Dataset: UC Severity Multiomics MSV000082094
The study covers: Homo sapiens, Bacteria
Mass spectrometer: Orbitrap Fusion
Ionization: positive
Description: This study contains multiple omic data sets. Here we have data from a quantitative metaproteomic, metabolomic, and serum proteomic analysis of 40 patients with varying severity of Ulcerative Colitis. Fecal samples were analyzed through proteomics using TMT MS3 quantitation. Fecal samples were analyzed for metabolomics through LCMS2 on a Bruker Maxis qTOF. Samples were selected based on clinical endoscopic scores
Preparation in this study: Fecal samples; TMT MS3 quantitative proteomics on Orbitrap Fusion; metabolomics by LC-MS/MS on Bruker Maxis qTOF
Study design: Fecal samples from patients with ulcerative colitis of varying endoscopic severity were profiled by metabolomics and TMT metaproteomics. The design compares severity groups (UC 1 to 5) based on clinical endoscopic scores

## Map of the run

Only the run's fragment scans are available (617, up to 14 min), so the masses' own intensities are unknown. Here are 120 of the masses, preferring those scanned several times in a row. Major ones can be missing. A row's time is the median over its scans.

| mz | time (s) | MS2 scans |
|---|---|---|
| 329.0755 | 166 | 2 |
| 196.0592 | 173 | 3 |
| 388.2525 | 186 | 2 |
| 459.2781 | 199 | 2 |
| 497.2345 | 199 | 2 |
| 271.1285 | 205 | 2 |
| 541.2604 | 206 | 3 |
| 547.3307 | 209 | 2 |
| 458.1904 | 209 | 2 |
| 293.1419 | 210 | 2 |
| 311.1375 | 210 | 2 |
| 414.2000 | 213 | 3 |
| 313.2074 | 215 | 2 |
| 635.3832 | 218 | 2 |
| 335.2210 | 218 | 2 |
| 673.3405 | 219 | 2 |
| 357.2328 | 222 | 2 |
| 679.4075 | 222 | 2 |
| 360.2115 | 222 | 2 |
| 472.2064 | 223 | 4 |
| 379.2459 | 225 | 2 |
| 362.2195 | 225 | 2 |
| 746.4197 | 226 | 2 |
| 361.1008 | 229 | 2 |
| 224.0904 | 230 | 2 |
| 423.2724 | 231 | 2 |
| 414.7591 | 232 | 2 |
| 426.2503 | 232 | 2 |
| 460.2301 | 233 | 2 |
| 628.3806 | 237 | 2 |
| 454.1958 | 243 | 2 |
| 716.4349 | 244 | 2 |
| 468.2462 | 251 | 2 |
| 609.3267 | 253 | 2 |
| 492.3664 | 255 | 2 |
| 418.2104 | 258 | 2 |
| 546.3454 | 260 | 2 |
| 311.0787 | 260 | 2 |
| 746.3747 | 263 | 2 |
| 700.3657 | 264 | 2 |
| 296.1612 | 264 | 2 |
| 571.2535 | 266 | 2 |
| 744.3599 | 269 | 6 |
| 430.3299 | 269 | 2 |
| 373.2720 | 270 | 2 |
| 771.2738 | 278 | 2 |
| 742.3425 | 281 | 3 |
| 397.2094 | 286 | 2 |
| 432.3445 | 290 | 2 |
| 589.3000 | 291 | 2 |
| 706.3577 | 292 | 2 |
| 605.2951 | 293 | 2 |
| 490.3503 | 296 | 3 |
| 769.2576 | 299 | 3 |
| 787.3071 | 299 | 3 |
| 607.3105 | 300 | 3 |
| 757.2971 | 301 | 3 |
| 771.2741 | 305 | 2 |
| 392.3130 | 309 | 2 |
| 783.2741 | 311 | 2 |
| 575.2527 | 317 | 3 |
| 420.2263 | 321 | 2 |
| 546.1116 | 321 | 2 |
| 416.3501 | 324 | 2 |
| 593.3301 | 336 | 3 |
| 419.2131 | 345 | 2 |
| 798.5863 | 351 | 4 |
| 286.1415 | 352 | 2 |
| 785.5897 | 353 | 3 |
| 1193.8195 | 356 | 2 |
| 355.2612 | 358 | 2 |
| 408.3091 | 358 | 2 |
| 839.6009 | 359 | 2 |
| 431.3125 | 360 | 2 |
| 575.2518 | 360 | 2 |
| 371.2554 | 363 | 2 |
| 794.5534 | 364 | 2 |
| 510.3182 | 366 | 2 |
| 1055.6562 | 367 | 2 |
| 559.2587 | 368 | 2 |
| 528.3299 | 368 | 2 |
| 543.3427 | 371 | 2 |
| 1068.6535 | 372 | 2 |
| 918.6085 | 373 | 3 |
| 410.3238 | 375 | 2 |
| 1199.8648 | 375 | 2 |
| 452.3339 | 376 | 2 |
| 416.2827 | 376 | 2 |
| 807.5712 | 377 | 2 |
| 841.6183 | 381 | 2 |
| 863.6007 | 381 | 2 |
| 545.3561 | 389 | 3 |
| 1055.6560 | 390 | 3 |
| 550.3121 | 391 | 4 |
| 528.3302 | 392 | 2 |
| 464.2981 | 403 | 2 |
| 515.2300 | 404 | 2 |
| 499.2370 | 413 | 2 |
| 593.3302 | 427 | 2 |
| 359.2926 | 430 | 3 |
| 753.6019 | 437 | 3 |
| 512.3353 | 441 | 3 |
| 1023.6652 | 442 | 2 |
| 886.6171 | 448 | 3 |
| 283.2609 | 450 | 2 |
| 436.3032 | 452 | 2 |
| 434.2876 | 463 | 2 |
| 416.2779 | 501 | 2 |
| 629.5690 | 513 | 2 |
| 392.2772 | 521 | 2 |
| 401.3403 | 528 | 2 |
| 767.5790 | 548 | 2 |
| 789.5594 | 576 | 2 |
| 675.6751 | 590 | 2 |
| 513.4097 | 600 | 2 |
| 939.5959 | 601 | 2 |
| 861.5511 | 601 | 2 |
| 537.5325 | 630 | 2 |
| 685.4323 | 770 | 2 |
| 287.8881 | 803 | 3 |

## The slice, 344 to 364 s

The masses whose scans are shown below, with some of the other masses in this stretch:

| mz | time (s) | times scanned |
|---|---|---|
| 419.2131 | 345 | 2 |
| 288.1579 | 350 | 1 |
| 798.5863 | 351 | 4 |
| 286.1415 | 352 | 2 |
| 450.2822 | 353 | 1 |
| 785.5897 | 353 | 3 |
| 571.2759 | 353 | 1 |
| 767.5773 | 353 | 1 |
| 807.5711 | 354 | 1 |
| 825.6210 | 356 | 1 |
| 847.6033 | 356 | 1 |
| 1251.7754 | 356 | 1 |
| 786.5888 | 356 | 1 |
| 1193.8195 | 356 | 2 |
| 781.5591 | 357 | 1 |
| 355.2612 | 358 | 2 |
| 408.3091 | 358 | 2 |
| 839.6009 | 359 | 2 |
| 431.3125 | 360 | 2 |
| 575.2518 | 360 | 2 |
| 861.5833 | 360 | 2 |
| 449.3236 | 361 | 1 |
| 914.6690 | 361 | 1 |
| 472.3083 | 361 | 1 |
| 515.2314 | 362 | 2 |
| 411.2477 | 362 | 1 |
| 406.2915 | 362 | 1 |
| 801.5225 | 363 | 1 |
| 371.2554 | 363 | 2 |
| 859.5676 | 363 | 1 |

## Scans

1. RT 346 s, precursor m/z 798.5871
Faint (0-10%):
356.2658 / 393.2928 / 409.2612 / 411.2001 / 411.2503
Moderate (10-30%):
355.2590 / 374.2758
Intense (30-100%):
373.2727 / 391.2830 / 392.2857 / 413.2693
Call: Ion formula probably C48H80NO8+. This ion alone may not settle the call. (p = 0.53).
Peak assignments:
  355.2590 C24H35O2+
  373.2727 C24H37O3+
  391.2830 C24H39O4+
  411.2001 C21H31O8+
  411.2503 C26H35O4+

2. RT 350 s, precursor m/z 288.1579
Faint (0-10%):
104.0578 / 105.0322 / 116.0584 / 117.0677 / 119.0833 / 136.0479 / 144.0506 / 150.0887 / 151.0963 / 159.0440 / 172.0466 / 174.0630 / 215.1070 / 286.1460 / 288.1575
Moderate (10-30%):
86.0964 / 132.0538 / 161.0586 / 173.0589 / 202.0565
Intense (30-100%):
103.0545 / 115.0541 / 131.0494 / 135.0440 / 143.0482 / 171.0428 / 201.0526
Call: C17H22NO3+; most likely C17H21NO3 as [M+H]+. No structure assigned. (p = 0.95).
Possible structures for C17H21NO3 [M+H]+ (probability):
  0.15 5-(1,3-benzodioxol-5-yl)-1-piperidin-1-ylpent-4-en-1-one, O=C(CCC=Cc1ccc2c(c1)OCO2)N1CCCCC1 (in silico)
  0.85 other
Peak assignments:
  86.0964 C5H12N+
  103.0545 C8H7+
  105.0322 C7H5O+
  115.0541 C9H7+
  131.0494 C9H7O+
  135.0440 C8H7O2+
  143.0482 C10H7O+
  159.0440 C10H7O2+
  161.0586 C10H9O2+
  171.0428 C11H7O2+
  173.0589 C11H9O2+
  201.0526 C12H9O3+ (loss of C5H13N)
  215.1070 C14H15O2+ (loss of C3H7NO)
  288.1575 C17H22NO3+ precursor

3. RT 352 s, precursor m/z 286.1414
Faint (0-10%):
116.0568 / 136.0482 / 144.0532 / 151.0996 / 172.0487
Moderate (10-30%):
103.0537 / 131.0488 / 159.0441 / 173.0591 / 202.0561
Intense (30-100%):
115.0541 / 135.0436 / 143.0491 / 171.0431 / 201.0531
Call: [M+H]+, C17H19NO3, O=C(C=CC=Cc1ccc2c(c1)OCO2)N1CCCCC1, Piperine [level 2].
Peak assignments:
  103.0537 C8H7+
  115.0541 C9H7+
  131.0488 C9H7O+
  135.0436 C8H7O2+
  143.0491 C10H7O+
  159.0441 C10H7O2+
  171.0431 C11H7O2+
  173.0591 C11H9O2+ from *C=CC=Cc1ccc2c(c1)OCO2
  201.0531 C12H9O3+ from *C(=O)C=CC=Cc1ccc2c(c1)OCO2

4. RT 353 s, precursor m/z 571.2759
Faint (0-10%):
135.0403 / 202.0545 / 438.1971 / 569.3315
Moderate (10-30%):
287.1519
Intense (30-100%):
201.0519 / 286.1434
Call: Appears at about the same time as scan 3, and together they fit one molecule, C17H19NO3, as [M+H]+ there and [2M+H]+ here. That would make the ion C34H39N2O6+.
Peak assignments:
  135.0403 C3H7N2O4+
  286.1434 C17H20NO3+
  287.1519 C20H19N2+

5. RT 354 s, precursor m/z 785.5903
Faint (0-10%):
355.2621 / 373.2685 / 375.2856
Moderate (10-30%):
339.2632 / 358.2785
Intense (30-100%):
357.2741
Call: The ion is C48H81O8+. This scan alone may not settle the call. Some main peaks are unassigned, so the spectrum may be mixed.

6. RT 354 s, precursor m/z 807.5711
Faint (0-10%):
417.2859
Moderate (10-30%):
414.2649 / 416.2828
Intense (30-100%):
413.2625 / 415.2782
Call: The ion is C48H80NaO8+. (p = 1.00). Class: Steroids and steroid derivatives.
Peak assignments:
  413.2625 C24H38NaO4+
  415.2782 C24H40NaO4+

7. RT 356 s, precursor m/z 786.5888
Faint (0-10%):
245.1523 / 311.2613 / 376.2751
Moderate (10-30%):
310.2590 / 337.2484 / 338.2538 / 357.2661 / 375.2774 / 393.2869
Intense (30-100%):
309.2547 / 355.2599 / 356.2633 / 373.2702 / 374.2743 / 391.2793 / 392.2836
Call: The ion is C48H81O8+. What was isolated is the M+1 isotope of that ion.

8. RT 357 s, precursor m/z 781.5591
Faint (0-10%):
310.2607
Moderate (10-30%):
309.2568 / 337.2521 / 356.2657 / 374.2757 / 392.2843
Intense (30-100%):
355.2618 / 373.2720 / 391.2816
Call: The ion is C48H77O8+. (p = 1.00).
Peak assignments:
  309.2568 C23H33+
  337.2521 C24H33O+
  355.2618 C24H35O2+
  373.2720 C24H37O3+
  391.2816 C24H39O4+

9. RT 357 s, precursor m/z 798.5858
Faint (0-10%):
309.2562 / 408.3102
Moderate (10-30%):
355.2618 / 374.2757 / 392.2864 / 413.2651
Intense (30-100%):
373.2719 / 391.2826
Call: Ion formula probably C48H80NO8+. This ion alone may not settle the call. (p = 0.78).
Peak assignments:
  309.2562 C23H33+
  355.2618 C24H35O2+
  373.2719 C24H37O3+
  391.2826 C24H39O4+
  408.3102 C24H42NO4+
  413.2651 C26H37O4+

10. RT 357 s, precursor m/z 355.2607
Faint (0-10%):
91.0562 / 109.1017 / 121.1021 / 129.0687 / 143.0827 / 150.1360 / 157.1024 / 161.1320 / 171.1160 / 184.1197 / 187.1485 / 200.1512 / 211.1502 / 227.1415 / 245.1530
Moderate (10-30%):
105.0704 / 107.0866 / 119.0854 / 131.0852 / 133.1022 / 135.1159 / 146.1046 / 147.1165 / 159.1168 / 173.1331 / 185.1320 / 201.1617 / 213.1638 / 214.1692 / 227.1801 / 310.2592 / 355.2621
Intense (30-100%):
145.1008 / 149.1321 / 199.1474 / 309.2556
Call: The ion is C24H35O2+. (p = 1.00). Class: Steroids and steroid derivatives.
Peak assignments:
  105.0704 C8H9+
  109.1017 C8H13+
  119.0854 C9H11+
  129.0687 C10H9+
  131.0852 C10H11+
  135.1159 C10H15+
  145.1008 C11H13+
  147.1165 C11H15+
  149.1321 C11H17+
  159.1168 C12H15+
  161.1320 C12H17+
  171.1160 C13H15+
  185.1320 C14H17+
  187.1485 C14H19+
  199.1474 C15H19+
  201.1617 C15H21+
  213.1638 C16H21+
  227.1415 C16H19O+
  227.1801 C17H23+
  245.1530 C16H21O2+
  309.2556 C23H33+ (loss of CH2O2)
  355.2621 C24H35O2+ precursor

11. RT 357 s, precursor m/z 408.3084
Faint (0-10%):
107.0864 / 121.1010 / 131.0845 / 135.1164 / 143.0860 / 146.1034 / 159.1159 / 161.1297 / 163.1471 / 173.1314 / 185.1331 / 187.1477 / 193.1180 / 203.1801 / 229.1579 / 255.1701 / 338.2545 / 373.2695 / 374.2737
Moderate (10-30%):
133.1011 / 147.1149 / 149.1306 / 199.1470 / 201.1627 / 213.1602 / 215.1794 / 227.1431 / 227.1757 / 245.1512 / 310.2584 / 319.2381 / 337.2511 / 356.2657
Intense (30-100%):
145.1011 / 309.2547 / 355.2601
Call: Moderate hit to 12-Ketolithocholic acid, CC(CCC(=O)O)C1CCC2C3CCC4CC(O)CCC4(C)C3CC(=O)C12C; C24H38O4 as [M+NH4]+. The formula is firmer than the structure.
Peak assignments:
  121.1010 C9H13+
  131.0845 C10H11+
  133.1011 C10H13+
  135.1164 C10H15+
  143.0860 C11H11+
  145.1011 C11H13+
  147.1149 C11H15+
  149.1306 C11H17+
  159.1159 C12H15+
  163.1471 C12H19+
  173.1314 C13H17+
  187.1477 C14H19+
  199.1470 C15H19+
  201.1627 C15H21+
  215.1794 C16H23+
  309.2547 C23H33+
  337.2511 C24H33O+
  355.2601 C24H35O2+ (loss of 2 H2O + NH3)
  373.2695 C24H37O3+ (loss of H2O + NH3)

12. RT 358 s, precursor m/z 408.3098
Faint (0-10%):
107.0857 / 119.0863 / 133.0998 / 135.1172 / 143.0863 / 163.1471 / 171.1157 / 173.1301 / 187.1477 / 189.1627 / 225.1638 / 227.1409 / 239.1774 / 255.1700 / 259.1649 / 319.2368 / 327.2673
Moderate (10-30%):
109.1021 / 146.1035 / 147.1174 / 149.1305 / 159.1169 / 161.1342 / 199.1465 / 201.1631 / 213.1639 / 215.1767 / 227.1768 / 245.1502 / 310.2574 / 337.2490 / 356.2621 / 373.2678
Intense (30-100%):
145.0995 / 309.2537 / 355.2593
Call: The ion is C24H42NO4+. This scan alone may not settle the call.

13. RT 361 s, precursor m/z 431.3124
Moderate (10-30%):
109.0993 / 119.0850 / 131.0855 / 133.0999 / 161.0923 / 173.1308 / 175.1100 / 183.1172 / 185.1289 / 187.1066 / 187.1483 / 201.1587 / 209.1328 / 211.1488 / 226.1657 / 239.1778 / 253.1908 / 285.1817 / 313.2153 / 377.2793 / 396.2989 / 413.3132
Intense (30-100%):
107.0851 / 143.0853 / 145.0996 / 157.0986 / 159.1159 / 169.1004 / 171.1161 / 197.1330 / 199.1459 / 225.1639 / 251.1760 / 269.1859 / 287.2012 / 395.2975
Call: The ion is C27H43O4+. (p = 1.00).
Possible structures (probability):
  0.13 CC(CCCC(C)C1CCC2C3C(O)CC4CC(O)C(O)CC4(C)C3CC(O)C12C)C(=O)O as [M+H-2H2O]+
  0.05 CC1=C(CCC(C)CO)OC2CC3C4CCC5CC(O)CCC5(C)C4CC(=O)C3(C)C12 as [M+H]+
  0.82 other
Peak assignments:
  107.0851 C8H11+
  119.0850 C9H11+
  131.0855 C10H11+
  133.0999 C10H13+
  143.0853 C11H11+
  145.0996 C11H13+
  159.1159 C12H15+
  169.1004 C13H13+
  171.1161 C13H15+
  173.1308 C13H17+
  175.1100 C12H15O+
  183.1172 C14H15+
  187.1483 C14H19+
  197.1330 C15H17+
  199.1459 C15H19+
  209.1328 C16H17+
  225.1639 C17H21+
  239.1778 C18H23+
  285.1817 C19H25O2+
  287.2012 C19H27O2+
  313.2153 C21H29O2+
  377.2793 C27H37O+ (loss of 3 H2O)

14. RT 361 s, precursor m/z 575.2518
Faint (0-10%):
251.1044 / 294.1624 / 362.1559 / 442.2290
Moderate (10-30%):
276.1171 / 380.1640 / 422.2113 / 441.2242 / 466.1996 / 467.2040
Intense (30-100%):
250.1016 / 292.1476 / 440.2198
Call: Tentatively ortho-Hydroxyatorvastatin, CC(C)c1c(C(=O)Nc2ccccc2O)c(-c2ccccc2)c(-c2ccc(F)cc2)n1CCC(O)CC(O)CC(=O)O (C33H35FN2O6, [M+H]+). (p = 0.56). Class: Pyrroles.
Possible structures for C33H35FN2O6 [M+H]+ (probability):
  0.56 ortho-Hydroxyatorvastatin, CC(C)c1c(C(=O)Nc2ccccc2O)c(-c2ccccc2)c(-c2ccc(F)cc2)n1CCC(O)CC(O)CC(=O)O
  0.33 para-Hydroxyatorvastatin, CC(C)c1c(C(=O)Nc2ccc(O)cc2)c(-c2ccccc2)c(-c2ccc(F)cc2)n1CCC(O)CC(O)CC(=O)O
  0.06 CC(C)c1c(C(=O)Nc2cccc(O)c2)c(-c2ccccc2)c(-c2ccc(F)cc2)n1CCC(O)CC(O)CC(=O)O
  0.05 other
Peak assignments:
  250.1016 C17H13FN+
  276.1171 C19H15FN+
  292.1476 C20H19FN+
  294.1624 C20H21FN+

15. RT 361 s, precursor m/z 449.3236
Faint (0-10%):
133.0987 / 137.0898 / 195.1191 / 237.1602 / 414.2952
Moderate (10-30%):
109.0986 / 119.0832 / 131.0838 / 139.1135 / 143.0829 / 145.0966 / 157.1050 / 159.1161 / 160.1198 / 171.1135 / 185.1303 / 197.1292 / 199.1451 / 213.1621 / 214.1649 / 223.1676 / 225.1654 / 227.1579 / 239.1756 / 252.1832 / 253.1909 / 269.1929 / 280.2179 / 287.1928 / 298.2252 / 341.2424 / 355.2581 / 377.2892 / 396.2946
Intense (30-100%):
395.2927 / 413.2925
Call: The ion is C27H45O5+. Some main peaks are unassigned, so the spectrum may be mixed.

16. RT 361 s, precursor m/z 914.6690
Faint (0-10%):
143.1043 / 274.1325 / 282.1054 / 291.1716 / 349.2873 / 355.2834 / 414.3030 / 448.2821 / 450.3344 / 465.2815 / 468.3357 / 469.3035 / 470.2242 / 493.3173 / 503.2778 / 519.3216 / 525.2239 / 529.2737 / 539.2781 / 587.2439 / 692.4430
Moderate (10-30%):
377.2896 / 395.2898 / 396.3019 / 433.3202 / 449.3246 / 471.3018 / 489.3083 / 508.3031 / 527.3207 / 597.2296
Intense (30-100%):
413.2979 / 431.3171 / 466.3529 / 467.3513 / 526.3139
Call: C54H92NO10+; most likely C27H44O5 as [2M+NH4]+. No structure assigned. This ion alone may not settle the call. (p = 0.71).
Peak assignments:
  291.1716 C21H23O+
  349.2873 C26H37+
  355.2834 C21H39O4+
  377.2896 C20H41O6+
  395.2898 C27H39O2+
  396.3019 C27H40O2+•
  431.3171 C30H41NO+•
  448.2821 C29H38NO3+
  449.3246 C27H45O5+
  450.3344 C30H44NO2+
  465.2815 C26H41O7+
  466.3529 C27H48NO5+
  467.3513 C31H47O3+
  471.3018 C36H39+
  489.3083 C28H43NO6+•
  508.3031 C28H44O8+•
  526.3139 C31H44NO6+
  527.3207 C28H47O9+
  529.2737 C30H41O8+

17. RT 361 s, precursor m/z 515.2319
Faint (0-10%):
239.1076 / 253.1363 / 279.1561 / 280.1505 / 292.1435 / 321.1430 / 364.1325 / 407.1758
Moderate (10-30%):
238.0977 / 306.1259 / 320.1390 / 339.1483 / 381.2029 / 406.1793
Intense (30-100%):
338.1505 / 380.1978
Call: C31H32FN2O4+; most likely C31H31FN2O4 as [M+H]+. No structure assigned. (p = 0.81).
Possible structures for C31H31FN2O4 [M+H]+ (probability):
  0.16 CC(C)c1c(C(=O)Nc2ccc(O)cc2)c(-c2ccccc2)c(-c2ccc(F)cc2)n1CCCCC(=O)O (in silico)
  0.84 other
Peak assignments:
  239.1076 C13H16FO3+
  253.1363 C18H18F+
  279.1561 C16H23O4+
  280.1505 C19H19FN+
  338.1505 C24H20NO+

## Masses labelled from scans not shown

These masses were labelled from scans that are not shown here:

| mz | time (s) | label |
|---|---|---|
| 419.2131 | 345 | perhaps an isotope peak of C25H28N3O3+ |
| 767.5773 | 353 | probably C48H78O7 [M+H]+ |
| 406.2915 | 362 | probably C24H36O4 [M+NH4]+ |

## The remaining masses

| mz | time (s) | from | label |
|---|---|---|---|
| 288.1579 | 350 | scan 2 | probably C17H21NO3 [M+H]+ |
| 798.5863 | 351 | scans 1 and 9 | tentatively C48H80NO8+ |
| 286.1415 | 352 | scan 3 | putatively Piperine, C17H19NO3 [M+H]+ |
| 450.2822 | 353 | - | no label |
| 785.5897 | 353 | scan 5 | probably C48H81O8+ (the spectrum may be mixed) |
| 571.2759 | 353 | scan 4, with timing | probably [2M+H]+ of the molecule that gives 286.1415 (putatively Piperine) |
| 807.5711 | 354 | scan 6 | C48H80NaO8+ |
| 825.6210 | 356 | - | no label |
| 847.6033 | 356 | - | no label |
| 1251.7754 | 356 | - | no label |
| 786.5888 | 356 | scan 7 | perhaps an isotope peak of C48H81O8+ |
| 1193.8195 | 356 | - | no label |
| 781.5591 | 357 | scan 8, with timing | probably [2M+H]+ of the molecule that gives 408.3091 (tentatively 12-Ketolithocholic acid or an isomer) |
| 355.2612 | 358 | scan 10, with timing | probably [M+H-2H2O]+ of the molecule that gives 408.3091 (tentatively 12-Ketolithocholic acid or an isomer) |
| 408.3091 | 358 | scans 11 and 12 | tentatively 12-Ketolithocholic acid or an isomer, C24H38O4 [M+NH4]+ |
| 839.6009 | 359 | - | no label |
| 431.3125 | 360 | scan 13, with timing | probably [M+H-H2O]+ of the molecule that gives 914.6690 (C27H44O5) |
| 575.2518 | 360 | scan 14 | tentatively ortho-Hydroxyatorvastatin, C33H35FN2O6 [M+H]+ |
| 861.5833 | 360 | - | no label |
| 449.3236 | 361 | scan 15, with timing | probably [M+H]+ of the molecule that gives 914.6690 (C27H44O5) |
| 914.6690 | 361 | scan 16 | probably C27H44O5 [2M+NH4]+ |
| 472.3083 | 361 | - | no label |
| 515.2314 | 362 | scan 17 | probably C31H31FN2O4 [M+H]+ |
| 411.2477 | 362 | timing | probably [M+Na]+ of the molecule that gives 406.2915 (C24H36O4) |
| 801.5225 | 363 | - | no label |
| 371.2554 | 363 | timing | probably [M+H-H2O]+ of the molecule that gives 406.2915 (C24H36O4) |
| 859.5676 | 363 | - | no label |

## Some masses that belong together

- At 352 s, 2 masses probably come from one molecule, putatively Piperine (C17H19NO3): 286.1415 [M+H]+ and 571.2759 [2M+H]+.
- At 358 s, 3 masses probably come from one molecule, tentatively 12-Ketolithocholic acid or an isomer (C24H38O4): 408.3091 [M+NH4]+, 355.2612 [M+H-2H2O]+ and 781.5591 [2M+H]+.
- At 361 s, 3 masses probably come from one molecule, C27H44O5: 914.6690 [2M+NH4]+, 449.3236 [M+H]+ and 431.3125 [M+H-H2O]+.
- At 362 s, 3 masses probably come from one molecule, C24H36O4: 406.2915 [M+NH4]+, 411.2477 [M+Na]+ and 371.2554 [M+H-H2O]+.